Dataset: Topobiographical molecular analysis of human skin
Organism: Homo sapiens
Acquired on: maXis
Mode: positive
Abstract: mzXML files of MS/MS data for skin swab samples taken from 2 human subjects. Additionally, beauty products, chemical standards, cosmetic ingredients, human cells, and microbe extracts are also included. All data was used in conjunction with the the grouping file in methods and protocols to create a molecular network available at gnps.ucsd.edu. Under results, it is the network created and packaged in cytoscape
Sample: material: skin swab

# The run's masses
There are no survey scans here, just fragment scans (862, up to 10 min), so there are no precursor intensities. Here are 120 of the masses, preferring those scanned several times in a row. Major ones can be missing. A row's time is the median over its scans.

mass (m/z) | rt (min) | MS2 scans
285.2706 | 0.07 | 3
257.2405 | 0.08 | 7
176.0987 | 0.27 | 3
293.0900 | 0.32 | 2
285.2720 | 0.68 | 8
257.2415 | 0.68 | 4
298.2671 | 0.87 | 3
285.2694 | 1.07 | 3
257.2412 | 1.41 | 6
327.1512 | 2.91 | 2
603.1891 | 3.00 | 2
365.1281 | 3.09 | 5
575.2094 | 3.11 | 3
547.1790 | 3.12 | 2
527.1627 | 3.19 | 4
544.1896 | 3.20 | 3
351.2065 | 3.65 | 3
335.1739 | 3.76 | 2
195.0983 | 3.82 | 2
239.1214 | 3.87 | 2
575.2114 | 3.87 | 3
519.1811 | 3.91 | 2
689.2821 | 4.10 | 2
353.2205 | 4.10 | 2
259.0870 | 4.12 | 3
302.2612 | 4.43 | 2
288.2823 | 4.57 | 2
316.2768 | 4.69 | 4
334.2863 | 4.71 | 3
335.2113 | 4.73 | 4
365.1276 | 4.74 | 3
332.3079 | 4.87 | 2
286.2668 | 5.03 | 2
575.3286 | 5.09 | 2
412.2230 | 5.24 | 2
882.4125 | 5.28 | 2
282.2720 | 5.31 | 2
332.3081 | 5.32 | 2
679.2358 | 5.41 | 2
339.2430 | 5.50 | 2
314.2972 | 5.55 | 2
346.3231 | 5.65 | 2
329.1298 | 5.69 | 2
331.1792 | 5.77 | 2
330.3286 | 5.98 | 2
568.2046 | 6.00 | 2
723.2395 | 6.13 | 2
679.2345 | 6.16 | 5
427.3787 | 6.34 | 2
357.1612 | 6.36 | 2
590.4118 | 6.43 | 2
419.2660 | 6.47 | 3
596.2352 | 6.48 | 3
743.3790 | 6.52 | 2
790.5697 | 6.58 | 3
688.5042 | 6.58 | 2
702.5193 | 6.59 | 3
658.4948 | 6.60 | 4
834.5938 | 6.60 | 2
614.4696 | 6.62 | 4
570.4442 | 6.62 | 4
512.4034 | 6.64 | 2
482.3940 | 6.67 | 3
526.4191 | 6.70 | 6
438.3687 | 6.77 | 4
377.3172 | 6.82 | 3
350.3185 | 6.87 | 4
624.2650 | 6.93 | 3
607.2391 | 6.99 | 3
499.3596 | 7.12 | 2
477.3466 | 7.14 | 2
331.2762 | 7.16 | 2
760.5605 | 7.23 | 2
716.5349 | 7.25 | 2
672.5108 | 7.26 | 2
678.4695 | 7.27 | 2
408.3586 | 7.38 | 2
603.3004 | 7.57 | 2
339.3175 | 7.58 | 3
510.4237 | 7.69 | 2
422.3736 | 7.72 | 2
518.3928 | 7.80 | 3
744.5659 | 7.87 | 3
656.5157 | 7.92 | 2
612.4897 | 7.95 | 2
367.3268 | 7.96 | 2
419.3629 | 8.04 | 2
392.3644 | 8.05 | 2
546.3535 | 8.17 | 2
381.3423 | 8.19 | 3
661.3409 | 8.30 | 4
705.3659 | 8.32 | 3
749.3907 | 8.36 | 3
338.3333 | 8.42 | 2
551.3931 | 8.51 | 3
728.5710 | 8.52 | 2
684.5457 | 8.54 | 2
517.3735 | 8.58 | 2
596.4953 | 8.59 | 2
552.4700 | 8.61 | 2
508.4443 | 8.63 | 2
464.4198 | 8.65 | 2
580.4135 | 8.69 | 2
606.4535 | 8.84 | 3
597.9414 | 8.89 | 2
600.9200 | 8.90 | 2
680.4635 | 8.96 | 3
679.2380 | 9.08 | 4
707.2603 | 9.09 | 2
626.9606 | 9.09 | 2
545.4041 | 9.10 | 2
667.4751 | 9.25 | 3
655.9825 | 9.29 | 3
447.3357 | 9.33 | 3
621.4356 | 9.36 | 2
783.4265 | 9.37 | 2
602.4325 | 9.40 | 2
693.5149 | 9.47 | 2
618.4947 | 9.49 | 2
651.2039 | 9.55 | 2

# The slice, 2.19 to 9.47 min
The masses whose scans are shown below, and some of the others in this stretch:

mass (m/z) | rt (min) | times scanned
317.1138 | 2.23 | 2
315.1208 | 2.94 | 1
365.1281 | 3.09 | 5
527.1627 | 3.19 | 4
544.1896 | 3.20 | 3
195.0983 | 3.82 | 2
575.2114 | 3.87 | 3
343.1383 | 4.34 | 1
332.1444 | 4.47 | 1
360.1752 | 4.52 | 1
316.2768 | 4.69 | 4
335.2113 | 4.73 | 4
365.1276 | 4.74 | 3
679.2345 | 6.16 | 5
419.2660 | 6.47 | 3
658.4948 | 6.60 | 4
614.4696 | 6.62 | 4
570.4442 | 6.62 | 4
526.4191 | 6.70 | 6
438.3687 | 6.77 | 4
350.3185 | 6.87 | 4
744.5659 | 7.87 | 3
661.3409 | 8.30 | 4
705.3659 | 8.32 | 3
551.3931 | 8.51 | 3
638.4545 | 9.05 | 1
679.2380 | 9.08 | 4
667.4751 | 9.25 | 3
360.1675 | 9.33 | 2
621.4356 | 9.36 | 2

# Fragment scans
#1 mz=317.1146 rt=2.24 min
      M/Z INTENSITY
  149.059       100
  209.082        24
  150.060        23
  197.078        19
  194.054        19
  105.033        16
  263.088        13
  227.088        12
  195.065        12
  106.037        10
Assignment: Tentative composition C15H22ClO5+. The call may need more than this one scan. Confidence 0.59.
Fragment ions:
227.088: C11H15O5+
209.082: C11H13O4+
197.078: C10H13O4+
195.065: C10H11O4+
149.059: C9H9O2+
105.033: C7H5O+

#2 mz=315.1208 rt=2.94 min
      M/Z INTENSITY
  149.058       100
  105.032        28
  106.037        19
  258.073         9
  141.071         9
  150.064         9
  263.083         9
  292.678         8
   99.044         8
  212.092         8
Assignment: Likely Diethylene glycol dibenzoate, O=C(OCCOCCOC(=O)c1ccccc1)c1ccccc1 (C18H18O5, [M+H]+). This scan alone may not settle the call. Confidence 0.80.
Chance of each structure for C18H18O5 [M+H]+:
Diethylene glycol dibenzoate, O=C(OCCOCCOC(=O)c1ccccc1)c1ccccc1, p=0.80
none of these, p=0.20
Fragment ions:
149.058: C9H9O2+ (*CCOC(=O)c1ccccc1)
105.032: C7H5O+ benzoyl
99.044: C5H7O2+

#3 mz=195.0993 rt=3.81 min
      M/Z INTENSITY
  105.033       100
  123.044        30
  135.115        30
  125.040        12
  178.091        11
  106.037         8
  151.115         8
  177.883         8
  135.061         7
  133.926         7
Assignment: Ion C11H15O3+, likely [M+H]+ of C11H14O3; structure open. This scan alone may not settle the call. Confidence 0.75.
Chance of each structure for C11H14O3 [M+H]+:
Tert-Butyl peroxybenzoate, CC(C)(C)OOC(=O)c1ccccc1, p=0.08
3-hydroxybutyl benzoate, CC(O)CCOC(=O)c1ccccc1, p=0.08
none of these, p=0.84
Fragment ions:
123.044: C7H7O2+
105.033: C7H5O+

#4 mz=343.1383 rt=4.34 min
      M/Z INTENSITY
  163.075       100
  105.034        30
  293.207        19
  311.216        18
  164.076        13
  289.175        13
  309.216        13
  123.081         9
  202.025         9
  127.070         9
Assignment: Tentative composition C16H23O8+. This ion alone may not settle the call. Confidence 0.73.
Fragment ions:
163.075: C10H11O2+
123.081: C8H11O+
105.034: C7H5O+

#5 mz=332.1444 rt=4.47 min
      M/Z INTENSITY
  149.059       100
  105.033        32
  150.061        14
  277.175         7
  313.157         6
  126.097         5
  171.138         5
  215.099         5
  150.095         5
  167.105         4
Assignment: [M+NH4]+ of C18H18O5; a weak lead is Diethylene glycol dibenzoate, O=C(OCCOCCOC(=O)c1ccccc1)c1ccccc1 or something close to it. Confidence 0.53.
Chance of each structure for C18H18O5 [M+NH4]+:
Diethylene glycol dibenzoate, O=C(OCCOCCOC(=O)c1ccccc1)c1ccccc1, p=0.27
none of these, p=0.73
Fragment ions:
167.105: C10H15O2+
149.059: C9H9O2+
105.033: C7H5O+

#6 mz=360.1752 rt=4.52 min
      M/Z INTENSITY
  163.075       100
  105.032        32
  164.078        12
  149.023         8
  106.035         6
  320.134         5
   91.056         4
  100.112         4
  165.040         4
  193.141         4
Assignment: [M+NH4]+ of C20H22O5; probably Di(propylene glycol) dibenzoate, CC(COCC(C)OC(=O)c1ccccc1)OC(=O)c1ccccc1 or a near isomer. Confidence 0.80.
Chance of each structure for C20H22O5 [M+NH4]+:
Di(propylene glycol) dibenzoate, CC(COCC(C)OC(=O)c1ccccc1)OC(=O)c1ccccc1, p=0.30
2-(2-benzoyloxypropoxy)propyl benzoate, CC(COC(=O)c1ccccc1)OCC(C)OC(=O)c1ccccc1, p=0.14
2-(1-benzoyloxypropan-2-yloxy)propyl benzoate, CC(COC(=O)c1ccccc1)OC(C)COC(=O)c1ccccc1, p=0.06
3-(3-benzoyloxypropoxy)propyl benzoate, O=C(OCCCOCCCOC(=O)c1ccccc1)c1ccccc1, p=0.04
none of these, p=0.46
Fragment ions:
163.075: C10H11O2+
149.023: C8H5O3+
105.032: C7H5O+

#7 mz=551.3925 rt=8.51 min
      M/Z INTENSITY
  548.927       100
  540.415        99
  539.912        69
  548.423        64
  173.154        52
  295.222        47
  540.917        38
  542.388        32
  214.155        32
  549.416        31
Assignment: Tentative composition C30H56NaO7+. This ion alone may not settle the call.

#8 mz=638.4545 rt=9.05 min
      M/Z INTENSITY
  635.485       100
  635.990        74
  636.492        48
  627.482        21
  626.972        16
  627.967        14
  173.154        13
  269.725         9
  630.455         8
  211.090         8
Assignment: Tentative composition C34H65NNaO8+. This ion alone may not settle the call. Much of the strong signal is not assigned to this ion.

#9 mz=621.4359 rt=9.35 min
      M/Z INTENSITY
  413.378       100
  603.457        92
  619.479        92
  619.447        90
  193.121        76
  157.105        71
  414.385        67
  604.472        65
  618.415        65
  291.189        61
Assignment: Tentative composition C36H61O8+. This scan alone may not settle the call.

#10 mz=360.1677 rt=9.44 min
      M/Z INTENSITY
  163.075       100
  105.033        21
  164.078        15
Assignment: Tentative composition C16H26NO8+. This scan alone may not settle the call. Confidence 0.67.
Fragment ions:
163.075: C10H11O2+
105.033: C7H5O+

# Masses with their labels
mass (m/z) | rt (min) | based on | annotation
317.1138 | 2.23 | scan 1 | tentatively C15H22ClO5+
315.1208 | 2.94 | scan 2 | likely Diethylene glycol dibenzoate, C18H18O5 [M+H]+, usually a lab contaminant
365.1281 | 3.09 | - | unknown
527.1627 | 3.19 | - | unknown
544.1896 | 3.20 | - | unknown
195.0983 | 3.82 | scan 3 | probably C11H14O3 [M+H]+
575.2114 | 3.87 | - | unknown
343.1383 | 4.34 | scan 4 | tentatively C16H23O8+
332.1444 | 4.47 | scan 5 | tentatively Diethylene glycol dibenzoate or an isomer, C18H18O5 [M+NH4]+, usually a lab contaminant
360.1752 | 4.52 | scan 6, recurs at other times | likely Di(propylene glycol) dibenzoate or an isomer, C20H22O5 [M+NH4]+, usually a lab contaminant (perhaps background, or a peak's tail)
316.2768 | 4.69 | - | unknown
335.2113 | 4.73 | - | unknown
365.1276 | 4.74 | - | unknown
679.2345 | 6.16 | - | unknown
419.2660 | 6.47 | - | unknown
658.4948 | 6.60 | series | likely an ethoxylated polymer, in a series with steps of C2H4O
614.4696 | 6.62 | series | likely an ethoxylated polymer, in a series with steps of C2H4O
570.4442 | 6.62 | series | likely an ethoxylated polymer, in a series with steps of C2H4O
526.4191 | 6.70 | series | likely an ethoxylated polymer, in a series with steps of C2H4O
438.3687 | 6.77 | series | likely an ethoxylated polymer, in a series with steps of C2H4O
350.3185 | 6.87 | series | likely an ethoxylated polymer, in a series with steps of C2H4O
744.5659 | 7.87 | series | likely an ethoxylated polymer, in a series with steps of C2H4O
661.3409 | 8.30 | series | likely an ethoxylated polymer, in a series with steps of C2H4O
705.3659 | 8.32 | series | likely an ethoxylated polymer, in a series with steps of C2H4O
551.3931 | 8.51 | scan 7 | tentatively C30H56NaO7+
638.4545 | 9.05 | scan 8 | tentatively C34H65NNaO8+ (the spectrum may be mixed)
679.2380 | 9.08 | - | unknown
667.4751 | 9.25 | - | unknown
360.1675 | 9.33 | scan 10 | tentatively C16H26NO8+
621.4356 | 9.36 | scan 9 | tentatively C36H61O8+